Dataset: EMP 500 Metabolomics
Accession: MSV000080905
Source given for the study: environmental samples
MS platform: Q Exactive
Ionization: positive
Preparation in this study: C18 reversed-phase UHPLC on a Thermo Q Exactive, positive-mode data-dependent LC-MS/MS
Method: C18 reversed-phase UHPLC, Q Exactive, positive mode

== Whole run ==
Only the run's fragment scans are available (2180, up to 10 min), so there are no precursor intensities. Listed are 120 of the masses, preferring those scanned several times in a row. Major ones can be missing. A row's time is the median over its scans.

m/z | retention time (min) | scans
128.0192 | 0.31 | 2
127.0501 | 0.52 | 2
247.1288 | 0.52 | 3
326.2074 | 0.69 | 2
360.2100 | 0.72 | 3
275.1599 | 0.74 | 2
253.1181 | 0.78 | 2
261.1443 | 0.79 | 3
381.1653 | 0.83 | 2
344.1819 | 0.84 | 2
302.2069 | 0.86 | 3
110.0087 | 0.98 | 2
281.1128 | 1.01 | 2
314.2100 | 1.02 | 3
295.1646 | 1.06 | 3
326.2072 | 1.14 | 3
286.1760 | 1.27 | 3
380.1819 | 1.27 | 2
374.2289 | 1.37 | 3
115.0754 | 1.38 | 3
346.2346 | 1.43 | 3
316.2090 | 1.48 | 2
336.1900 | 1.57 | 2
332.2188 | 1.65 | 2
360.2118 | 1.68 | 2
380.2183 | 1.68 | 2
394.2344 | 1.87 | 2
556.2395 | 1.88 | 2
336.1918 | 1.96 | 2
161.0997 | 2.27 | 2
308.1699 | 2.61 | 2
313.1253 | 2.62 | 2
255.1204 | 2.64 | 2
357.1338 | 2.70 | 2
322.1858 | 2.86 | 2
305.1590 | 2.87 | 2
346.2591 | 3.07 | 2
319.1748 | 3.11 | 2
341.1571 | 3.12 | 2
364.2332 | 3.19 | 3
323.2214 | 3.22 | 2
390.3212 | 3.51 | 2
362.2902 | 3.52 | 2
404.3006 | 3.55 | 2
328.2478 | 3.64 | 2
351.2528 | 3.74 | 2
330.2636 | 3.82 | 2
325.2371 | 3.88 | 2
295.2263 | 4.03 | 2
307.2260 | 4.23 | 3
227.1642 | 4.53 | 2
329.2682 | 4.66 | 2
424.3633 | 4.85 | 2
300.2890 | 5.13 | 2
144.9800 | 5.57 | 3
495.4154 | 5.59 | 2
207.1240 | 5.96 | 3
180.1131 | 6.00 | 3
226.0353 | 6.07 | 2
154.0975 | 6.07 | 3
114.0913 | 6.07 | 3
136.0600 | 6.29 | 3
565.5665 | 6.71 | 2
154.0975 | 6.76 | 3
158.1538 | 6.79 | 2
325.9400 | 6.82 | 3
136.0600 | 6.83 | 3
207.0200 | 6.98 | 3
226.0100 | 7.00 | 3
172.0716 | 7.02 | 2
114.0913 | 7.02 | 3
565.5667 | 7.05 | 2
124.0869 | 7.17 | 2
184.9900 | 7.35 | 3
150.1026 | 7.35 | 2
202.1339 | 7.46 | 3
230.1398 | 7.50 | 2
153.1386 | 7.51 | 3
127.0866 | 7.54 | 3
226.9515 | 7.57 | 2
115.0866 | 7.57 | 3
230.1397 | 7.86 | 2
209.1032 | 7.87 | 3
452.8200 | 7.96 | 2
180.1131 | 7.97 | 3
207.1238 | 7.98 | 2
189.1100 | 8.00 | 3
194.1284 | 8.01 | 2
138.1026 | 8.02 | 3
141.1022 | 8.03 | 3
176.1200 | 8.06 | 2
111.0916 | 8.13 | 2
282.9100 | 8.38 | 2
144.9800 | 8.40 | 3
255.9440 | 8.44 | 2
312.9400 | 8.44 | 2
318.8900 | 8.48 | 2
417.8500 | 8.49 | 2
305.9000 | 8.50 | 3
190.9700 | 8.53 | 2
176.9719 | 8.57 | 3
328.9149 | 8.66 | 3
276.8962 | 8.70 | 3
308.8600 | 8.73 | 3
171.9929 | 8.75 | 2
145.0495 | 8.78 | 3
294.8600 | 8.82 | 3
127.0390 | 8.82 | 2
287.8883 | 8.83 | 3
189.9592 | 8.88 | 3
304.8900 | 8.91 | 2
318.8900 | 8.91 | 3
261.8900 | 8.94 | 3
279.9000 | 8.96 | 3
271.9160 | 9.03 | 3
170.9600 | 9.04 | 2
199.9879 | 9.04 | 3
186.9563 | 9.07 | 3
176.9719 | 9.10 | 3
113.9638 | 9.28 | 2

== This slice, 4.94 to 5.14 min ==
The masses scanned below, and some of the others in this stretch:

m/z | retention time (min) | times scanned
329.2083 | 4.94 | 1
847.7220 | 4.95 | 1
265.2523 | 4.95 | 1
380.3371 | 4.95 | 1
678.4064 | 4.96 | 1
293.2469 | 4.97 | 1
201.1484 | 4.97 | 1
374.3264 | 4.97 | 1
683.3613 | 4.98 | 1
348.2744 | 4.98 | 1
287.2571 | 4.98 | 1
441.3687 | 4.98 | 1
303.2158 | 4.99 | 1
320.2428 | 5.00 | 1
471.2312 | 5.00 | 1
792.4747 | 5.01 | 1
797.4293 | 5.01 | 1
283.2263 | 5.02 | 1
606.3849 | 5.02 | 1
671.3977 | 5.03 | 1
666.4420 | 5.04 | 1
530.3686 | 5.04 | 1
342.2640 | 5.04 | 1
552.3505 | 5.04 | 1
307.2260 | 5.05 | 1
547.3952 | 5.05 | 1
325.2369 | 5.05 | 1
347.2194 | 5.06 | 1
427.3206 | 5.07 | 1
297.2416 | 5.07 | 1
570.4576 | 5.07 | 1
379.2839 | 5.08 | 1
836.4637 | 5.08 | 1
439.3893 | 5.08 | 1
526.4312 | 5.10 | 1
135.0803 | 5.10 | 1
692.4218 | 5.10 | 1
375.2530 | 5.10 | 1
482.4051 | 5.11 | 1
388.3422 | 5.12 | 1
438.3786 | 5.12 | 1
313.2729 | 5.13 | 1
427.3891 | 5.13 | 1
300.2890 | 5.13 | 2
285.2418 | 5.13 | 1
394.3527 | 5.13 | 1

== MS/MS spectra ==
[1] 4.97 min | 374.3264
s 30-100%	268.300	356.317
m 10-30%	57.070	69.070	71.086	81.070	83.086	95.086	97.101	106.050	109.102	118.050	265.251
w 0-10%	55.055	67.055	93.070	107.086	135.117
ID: Ion C21H44NO4+, likely [M+H]+ of C21H43NO4; structure open.
Annotated peaks:
  55.055: C4H7+
  57.070: C4H9+
  67.055: C5H7+
  69.070: C5H9+
  71.086: C5H11+
  81.070: C6H9+
  83.086: C6H11+
  93.070: C7H9+
  95.086: C7H11+
  97.101: C7H13+
  106.050: C3H8NO3+
  107.086: C8H11+
  109.102: C8H13+
  118.050: C4H8NO3+
  135.117: C10H15+
  268.300: C18H38N+
  356.317: C21H42NO3+ (H2O lost)

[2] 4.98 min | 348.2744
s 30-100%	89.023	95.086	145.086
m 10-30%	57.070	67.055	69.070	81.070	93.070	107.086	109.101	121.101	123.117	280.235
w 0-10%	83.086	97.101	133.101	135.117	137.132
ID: Tentative composition C18H38NO5+.
Annotated peaks:
  57.070: C4H9+
  67.055: C5H7+
  69.070: C5H9+
  81.070: C6H9+
  83.086: C6H11+
  89.023: C3H5O3+
  93.070: C7H9+
  95.086: C7H11+
  97.101: C7H13+
  107.086: C8H11+
  109.101: C8H13+
  121.101: C9H13+
  123.117: C9H15+
  133.101: C10H13+
  135.117: C10H15+
  137.132: C10H17+
  145.086: C7H13O3+

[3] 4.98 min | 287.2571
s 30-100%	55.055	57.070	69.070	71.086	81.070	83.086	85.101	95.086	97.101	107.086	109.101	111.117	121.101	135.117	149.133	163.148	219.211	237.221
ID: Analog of 16-hydroxypalmitic acid (O=C(O)CCCCCCCCCCCCCCCO); mass difference +14.0157, +CH2. Likely C17H34O3, observed as [M+H]+. Suggests one more CH2 (methylated form or homolog).
Annotated peaks:
  55.055: C4H7+
  57.070: C4H9+
  69.070: C5H9+
  71.086: C5H11+
  81.070: C6H9+
  83.086: C6H11+
  85.101: C6H13+
  95.086: C7H11+
  97.101: C7H13+
  107.086: C8H11+
  109.101: C8H13+
  111.117: C8H15+
  121.101: C9H13+
  135.117: C10H15+
  149.133: C11H17+
  219.211: C16H27+
  237.221: C16H29O+

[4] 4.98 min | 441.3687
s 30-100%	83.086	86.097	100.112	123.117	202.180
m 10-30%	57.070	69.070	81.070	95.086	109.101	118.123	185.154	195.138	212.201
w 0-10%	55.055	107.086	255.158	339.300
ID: Tentative composition C25H49N2O4+.
Annotated peaks:
  55.055: C4H7+
  57.070: C4H9+
  69.070: C5H9+
  81.070: C6H9+
  83.086: C6H11+
  86.097: C5H12N+
  95.086: C7H11+
  100.112: C6H14N+
  107.086: C8H11+
  109.101: C8H13+
  118.123: C6H16NO+
  123.117: C9H15+
  185.154: C11H21O2+
  195.138: C12H19O2+
  202.180: C11H24NO2+
  212.201: C13H26NO+
  255.158: C14H23O4+
  339.300: C20H39N2O2+

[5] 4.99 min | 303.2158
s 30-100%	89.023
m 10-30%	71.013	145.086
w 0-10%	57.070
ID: [M+H]+ of C16H30O5; best candidate, uncertain: dibutyl 2-butoxybutanedioate, CCCCOC(=O)CC(OCCCC)C(=O)OCCCC.
Chance of each structure for C16H30O5 [M+H]+:
  0.60 dibutyl 2-butoxybutanedioate, CCCCOC(=O)CC(OCCCC)C(=O)OCCCC
  0.09 bis(2-methylpropyl) 2-(2-methylpropoxy)butanedioate, CC(C)COC(=O)CC(OCC(C)C)C(=O)OCC(C)C
  0.31 other
Annotated peaks:
  57.070: C4H9+
  71.013: C3H3O2+
  89.023: C3H5O3+
  145.086: C7H13O3+

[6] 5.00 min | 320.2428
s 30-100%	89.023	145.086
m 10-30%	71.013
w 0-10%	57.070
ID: Appears at about the same time as scan 5, and together they fit one molecule, C16H30O5, as [M+H]+ there and [M+NH4]+ here. So this ion is probably C16H34NO5+.
Annotated peaks:
  57.070: C4H9+
  71.013: C3H3O2+
  89.023: C3H5O3+
  145.086: C7H13O3+

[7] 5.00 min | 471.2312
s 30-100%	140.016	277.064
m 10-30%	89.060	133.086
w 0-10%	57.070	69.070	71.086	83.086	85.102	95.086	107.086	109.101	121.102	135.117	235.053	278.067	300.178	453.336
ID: By mass alone: 135.117 C10H15+, 121.102 C9H13+, 109.101 C8H13+, 95.086 C7H11+, 89.060 C4H9O2+, 83.086 C6H11+, 71.086 C5H11+, 57.070 C4H9+. Commonly read as 89.060 (polyethylene glycol unit), though other structures fit.

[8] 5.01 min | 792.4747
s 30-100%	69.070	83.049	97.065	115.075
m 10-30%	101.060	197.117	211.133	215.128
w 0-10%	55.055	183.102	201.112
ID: By mass alone: 69.070 C5H9+, 55.055 C4H7+.

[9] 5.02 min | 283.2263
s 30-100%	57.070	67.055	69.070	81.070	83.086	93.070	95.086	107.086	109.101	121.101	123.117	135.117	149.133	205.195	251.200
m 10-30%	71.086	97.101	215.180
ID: Composition C17H31O3+; not identified further.
Annotated peaks:
  57.070: C4H9+
  67.055: C5H7+
  69.070: C5H9+
  71.086: C5H11+
  81.070: C6H9+
  83.086: C6H11+
  93.070: C7H9+
  95.086: C7H11+
  97.101: C7H13+
  107.086: C8H11+
  109.101: C8H13+
  121.101: C9H13+
  123.117: C9H15+
  135.117: C10H15+
  149.133: C11H17+
  205.195: C15H25+ (C2H6O3 lost)
  215.180: C16H23+
  251.200: C16H27O2+ (CH4O lost)

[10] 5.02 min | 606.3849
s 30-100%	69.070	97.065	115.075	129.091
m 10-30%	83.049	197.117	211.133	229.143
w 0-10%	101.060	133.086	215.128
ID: Ion C30H56NO11+, likely [M+NH4]+ of C30H52O11; structure open.
Annotated peaks:
  69.070: C5H9+
  83.049: C5H7O+
  97.065: C6H9O+
  101.060: C5H9O2+
  115.075: C6H11O2+
  129.091: C7H13O2+
  133.086: C6H13O3+
  197.117: C11H17O3+
  211.133: C12H19O3+
  215.128: C11H19O4+
  229.143: C12H21O4+

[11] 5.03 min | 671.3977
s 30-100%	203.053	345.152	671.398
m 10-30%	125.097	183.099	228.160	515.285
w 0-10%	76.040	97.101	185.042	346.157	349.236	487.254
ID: By mass alone: 125.097 C8H13O+, 97.101 C7H13+, 76.040 C2H6NO2+.

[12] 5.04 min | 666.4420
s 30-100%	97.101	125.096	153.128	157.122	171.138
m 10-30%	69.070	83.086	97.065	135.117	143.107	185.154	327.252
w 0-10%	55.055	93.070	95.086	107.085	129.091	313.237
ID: Ranked ion formulas (unconfirmed): C33H64NO12+ 0.38. By mass alone: 135.117 C10H15+, 107.085 C8H11+, 97.101 C7H13+, 95.086 C7H11+, 93.070 C7H9+, 83.086 C6H11+, 69.070 C5H9+, 55.055 C4H7+.

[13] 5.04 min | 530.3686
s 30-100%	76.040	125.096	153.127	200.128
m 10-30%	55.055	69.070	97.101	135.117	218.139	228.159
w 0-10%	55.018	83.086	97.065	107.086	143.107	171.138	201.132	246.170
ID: Tentative composition C28H52NO8+.
Annotated peaks:
  55.018: C3H3O+
  55.055: C4H7+
  69.070: C5H9+
  76.040: C2H6NO2+
  83.086: C6H11+
  97.065: C6H9O+
  97.101: C7H13+
  107.086: C8H11+
  125.096: C8H13O+
  135.117: C10H15+
  143.107: C8H15O2+
  153.127: C10H17O+
  171.138: C10H19O2+
  200.128: C10H18NO3+
  218.139: C10H20NO4+
  228.159: C12H22NO3+
  246.170: C12H24NO4+

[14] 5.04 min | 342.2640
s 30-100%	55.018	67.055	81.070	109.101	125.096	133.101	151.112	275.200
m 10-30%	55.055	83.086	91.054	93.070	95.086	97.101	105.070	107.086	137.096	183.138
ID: A weak lead: FA 18:3;O2 methyl ester, C19H32O4, [M+NH4]+.
Annotated peaks:
  55.018: C3H3O+
  55.055: C4H7+
  67.055: C5H7+
  81.070: C6H9+
  83.086: C6H11+
  91.054: C7H7+
  93.070: C7H9+
  95.086: C7H11+
  97.101: C7H13+
  105.070: C8H9+
  107.086: C8H11+
  109.101: C8H13+
  125.096: C8H13O+
  133.101: C10H13+
  137.096: C9H13O+
  151.112: C10H15O+
  183.138: C11H19O2+
  275.200: C18H27O2+

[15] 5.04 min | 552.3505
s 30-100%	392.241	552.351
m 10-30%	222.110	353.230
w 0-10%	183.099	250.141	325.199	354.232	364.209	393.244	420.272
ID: Tentative composition C28H51NNaO8+.
Annotated peaks:
  183.099: C8H16NaO3+
  222.110: C10H17NNaO3+
  250.141: C12H21NNaO3+
  325.199: C16H30NaO5+
  353.230: C18H34NaO5+
  364.209: C18H31NNaO5+
  392.241: C20H35NNaO5+
  420.272: C22H39NNaO5+
  552.351: C28H51NNaO8+ precursor

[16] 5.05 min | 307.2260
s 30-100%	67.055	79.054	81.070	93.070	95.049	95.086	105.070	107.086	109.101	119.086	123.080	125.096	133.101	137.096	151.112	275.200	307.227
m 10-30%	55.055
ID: Elutes with scan 14, and together they fit one molecule, C19H32O4, as [M+NH4]+ there and [M+H-H2O]+ here. The ion is then C19H31O3+.
Annotated peaks:
  55.055: C4H7+
  67.055: C5H7+
  79.054: C6H7+
  81.070: C6H9+
  93.070: C7H9+
  95.049: C6H7O+
  95.086: C7H11+
  105.070: C8H9+
  107.086: C8H11+
  109.101: C8H13+
  119.086: C9H11+
  123.080: C8H11O+
  125.096: C8H13O+
  133.101: C10H13+
  137.096: C9H13O+
  151.112: C10H15O+
  275.200: C18H27O2+ (CH4O lost)
  307.227: C19H31O3+ precursor

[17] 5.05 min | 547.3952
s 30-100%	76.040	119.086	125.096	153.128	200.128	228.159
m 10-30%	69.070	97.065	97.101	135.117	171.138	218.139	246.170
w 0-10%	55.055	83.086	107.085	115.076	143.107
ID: Tentative composition C28H55N2O8+.
Annotated peaks:
  55.055: C4H7+
  69.070: C5H9+
  76.040: C2H6NO2+
  83.086: C6H11+
  97.065: C6H9O+
  97.101: C7H13+
  107.085: C8H11+
  115.076: C6H11O2+
  119.086: C9H11+
  125.096: C8H13O+
  135.117: C10H15+
  143.107: C8H15O2+
  153.128: C10H17O+
  171.138: C10H19O2+
  200.128: C10H18NO3+
  218.139: C10H20NO4+
  228.159: C12H22NO3+
  246.170: C12H24NO4+

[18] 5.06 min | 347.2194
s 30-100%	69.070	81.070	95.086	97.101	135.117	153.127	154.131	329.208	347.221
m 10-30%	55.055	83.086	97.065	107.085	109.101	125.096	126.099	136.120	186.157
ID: Elutes with scan 14, and the two masses fit one molecule, C19H32O4, as [M+NH4]+ there and [M+Na]+ here. The ion is then C19H32NaO4+.
Annotated peaks:
  55.055: C4H7+
  69.070: C5H9+
  81.070: C6H9+
  83.086: C6H11+
  95.086: C7H11+
  97.065: C6H9O+
  97.101: C7H13+
  107.085: C8H11+
  109.101: C8H13+
  125.096: C8H13O+
  135.117: C10H15+
  153.127: C10H17O+
  329.208: C19H30NaO3+ (H2O lost)
  347.221: C19H32NaO4+ precursor

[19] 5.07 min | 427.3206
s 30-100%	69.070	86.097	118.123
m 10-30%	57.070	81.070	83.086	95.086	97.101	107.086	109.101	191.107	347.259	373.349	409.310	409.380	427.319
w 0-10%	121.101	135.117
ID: Precursor loses H2O to 409.310. By mass alone: 135.117 C10H15+, 121.101 C9H13+, 118.123 C6H16NO+, 109.101 C8H13+, 107.086 C8H11+, 97.101 C7H13+, 95.086 C7H11+, 86.097 C5H12N+, 83.086 C6H11+, 81.070 C6H9+, 69.070 C5H9+, 57.070 C4H9+. Commonly read as 86.097 (leucine or isoleucine immonium), though other structures fit.

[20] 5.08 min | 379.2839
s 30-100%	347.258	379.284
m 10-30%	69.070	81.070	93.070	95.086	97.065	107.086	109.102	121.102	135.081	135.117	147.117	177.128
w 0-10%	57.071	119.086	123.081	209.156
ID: Ion C23H39O4+, likely [M+H]+ of C23H38O4; structure open.
Annotated peaks:
  57.071: C4H9+
  69.070: C5H9+
  81.070: C6H9+
  93.070: C7H9+
  95.086: C7H11+
  97.065: C6H9O+
  107.086: C8H11+
  109.102: C8H13+
  119.086: C9H11+
  121.102: C9H13+
  123.081: C8H11O+
  135.081: C9H11O+
  135.117: C10H15+
  147.117: C11H15+
  177.128: C12H17O+
  347.258: C22H35O3+ (CH4O lost)
  379.284: C23H39O4+ precursor

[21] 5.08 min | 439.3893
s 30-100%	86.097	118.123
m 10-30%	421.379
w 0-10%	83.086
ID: Tentative composition C26H51N2O3+.
Annotated peaks:
  83.086: C6H11+
  86.097: C5H12N+
  118.123: C6H16NO+
  421.379: C26H49N2O2+ (H2O lost)

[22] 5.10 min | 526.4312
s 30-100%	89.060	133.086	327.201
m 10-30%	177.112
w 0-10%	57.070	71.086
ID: Ion C27H60NO8+, likely [M+NH4]+ of C27H56O8; structure open. Class: Organooxygen compounds.
Chance of each structure for C27H56O8 [M+NH4]+:
  0.19 CCCCCCCCCCCCCOCCOCCOCCOCCOCCOCCOCCO
  0.10 CCCCCCCCCCCC(C)OCCOCCOCCOCCOCCOCCOCCO (in silico)
  0.71 other
Annotated peaks:
  57.070: C4H9+
  71.086: C5H11+
  327.201: C14H31O8+

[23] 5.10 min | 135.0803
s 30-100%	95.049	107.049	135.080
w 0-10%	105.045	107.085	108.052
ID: Composition C9H11O+; not identified further.
Annotated peaks:
  95.049: C6H7O+ (C3H4 lost)
  107.049: C7H7O+ (C2H4 lost)
  107.085: C8H11+ (CO lost)
  135.080: C9H11O+ precursor

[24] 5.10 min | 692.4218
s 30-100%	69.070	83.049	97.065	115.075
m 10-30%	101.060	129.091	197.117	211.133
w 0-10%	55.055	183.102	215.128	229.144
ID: Ion C34H62NO13+, likely [M+NH4]+ of C34H58O13; structure open. Class: Carboxylic acids and derivatives.
Annotated peaks:
  55.055: C4H7+
  69.070: C5H9+
  83.049: C5H7O+
  97.065: C6H9O+
  101.060: C5H9O2+
  115.075: C6H11O2+
  129.091: C7H13O2+
  183.102: C10H15O3+
  197.117: C11H17O3+
  211.133: C12H19O3+
  215.128: C11H19O4+
  229.144: C12H21O4+

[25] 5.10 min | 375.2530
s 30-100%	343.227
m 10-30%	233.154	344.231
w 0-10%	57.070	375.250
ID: Ion C23H35O4+, likely [M+H]+ of C23H34O4; structure open. Class: Organooxygen compounds.
Chance of each structure for C23H34O4 [M+H]+:
  0.10 COC(=O)C1CCCCC1C(=O)c1cc(C(C)(C)C)c(O)c(C(C)(C)C)c1 (in silico)
  0.90 other
Annotated peaks:
  57.070: C4H9+
  233.154: C15H21O2+
  343.227: C22H31O3+ (CH4O lost)
  375.250: C23H35O4+ precursor

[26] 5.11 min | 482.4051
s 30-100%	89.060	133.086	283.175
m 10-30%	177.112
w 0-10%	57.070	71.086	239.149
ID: Ion C25H56NO7+, likely [M+NH4]+ of C25H52O7; structure open. Class: Organooxygen compounds.
Chance of each structure for C25H52O7 [M+NH4]+:
  0.27 CCCCCCCCCCCCCOCCOCCOCCOCCOCCOCCO
  0.08 CCCCCCCCCCCC(C)OCCOCCOCCOCCOCCOCCO (in silico)
  0.65 other
Annotated peaks:
  57.070: C4H9+
  71.086: C5H11+
  239.149: C10H23O6+
  283.175: C12H27O7+

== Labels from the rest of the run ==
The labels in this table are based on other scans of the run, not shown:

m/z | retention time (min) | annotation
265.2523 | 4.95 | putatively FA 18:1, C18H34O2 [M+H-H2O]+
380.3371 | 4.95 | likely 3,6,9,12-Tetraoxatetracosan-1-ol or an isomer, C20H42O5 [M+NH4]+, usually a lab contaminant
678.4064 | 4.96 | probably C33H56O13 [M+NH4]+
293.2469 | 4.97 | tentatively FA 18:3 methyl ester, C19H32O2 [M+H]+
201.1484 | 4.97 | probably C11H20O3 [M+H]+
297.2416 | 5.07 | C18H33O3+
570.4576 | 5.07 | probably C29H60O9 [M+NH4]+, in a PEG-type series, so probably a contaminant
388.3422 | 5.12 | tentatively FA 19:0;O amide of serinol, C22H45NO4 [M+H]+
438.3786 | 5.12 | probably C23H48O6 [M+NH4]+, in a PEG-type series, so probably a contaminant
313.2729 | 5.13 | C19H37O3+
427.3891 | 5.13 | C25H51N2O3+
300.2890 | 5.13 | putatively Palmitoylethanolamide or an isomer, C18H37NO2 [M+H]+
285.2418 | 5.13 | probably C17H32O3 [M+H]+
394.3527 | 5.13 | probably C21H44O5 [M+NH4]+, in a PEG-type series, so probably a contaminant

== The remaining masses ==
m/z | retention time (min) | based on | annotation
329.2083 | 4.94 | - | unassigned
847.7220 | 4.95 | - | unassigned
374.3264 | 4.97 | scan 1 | probably C21H43NO4 [M+H]+
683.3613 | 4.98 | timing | probably [M+Na]+ of the molecule that gives 678.4064 (C33H56O13)
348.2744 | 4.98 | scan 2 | tentatively C18H38NO5+
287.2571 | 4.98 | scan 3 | probably C17H34O3 [M+H]+
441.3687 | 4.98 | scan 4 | tentatively C25H49N2O4+
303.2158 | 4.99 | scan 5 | tentatively dibutyl 2-butoxybutanedioate, C16H30O5 [M+H]+, usually a lab contaminant
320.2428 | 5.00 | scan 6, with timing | probably [M+NH4]+ of the molecule that gives 303.2158 (tentatively dibutyl 2-butoxybutanedioate), usually a lab contaminant
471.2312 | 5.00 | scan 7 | unassigned
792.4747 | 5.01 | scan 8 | unassigned
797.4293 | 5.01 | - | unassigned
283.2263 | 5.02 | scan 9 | C17H31O3+
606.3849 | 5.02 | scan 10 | probably C30H52O11 [M+NH4]+
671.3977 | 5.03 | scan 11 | unassigned
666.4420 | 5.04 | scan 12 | unassigned
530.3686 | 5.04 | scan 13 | tentatively C28H52NO8+
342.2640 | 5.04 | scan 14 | tentatively FA 18:3;O2 methyl ester, C19H32O4 [M+NH4]+
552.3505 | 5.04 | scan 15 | tentatively C28H51NNaO8+
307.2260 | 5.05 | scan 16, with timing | probably [M+H-H2O]+ of the molecule that gives 342.2640 (tentatively FA 18:3;O2 methyl ester)
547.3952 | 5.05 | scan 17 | tentatively C28H55N2O8+
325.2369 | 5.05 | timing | probably [M+H]+ of the molecule that gives 342.2640 (tentatively FA 18:3;O2 methyl ester)
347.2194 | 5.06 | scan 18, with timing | probably [M+Na]+ of the molecule that gives 342.2640 (tentatively FA 18:3;O2 methyl ester)
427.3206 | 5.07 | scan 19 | unassigned
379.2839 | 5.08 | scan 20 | probably C23H38O4 [M+H]+
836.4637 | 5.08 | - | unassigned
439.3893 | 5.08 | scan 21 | tentatively C26H51N2O3+
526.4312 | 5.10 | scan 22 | probably C27H56O8 [M+NH4]+, in a PEG-type series, so probably a contaminant
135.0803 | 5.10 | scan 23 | C9H11O+
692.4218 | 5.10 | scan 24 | probably C34H58O13 [M+NH4]+
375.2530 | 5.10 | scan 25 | probably C23H34O4 [M+H]+
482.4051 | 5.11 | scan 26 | probably C25H52O7 [M+NH4]+, in a PEG-type series, so probably a contaminant

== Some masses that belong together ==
- At 4.96 min, 2 masses probably come from one molecule, C33H56O13: 678.4064 [M+NH4]+ and 683.3613 [M+Na]+.
- At 4.99 min, 2 masses probably come from one molecule, tentatively dibutyl 2-butoxybutanedioate (C16H30O5), usually a lab contaminant: 303.2158 [M+H]+ and 320.2428 [M+NH4]+.
- At 5.04 min, 4 masses probably come from one molecule, tentatively FA 18:3;O2 methyl ester (C19H32O4): 342.2640 [M+NH4]+, 325.2369 [M+H]+, 347.2194 [M+Na]+ and 307.2260 [M+H-H2O]+.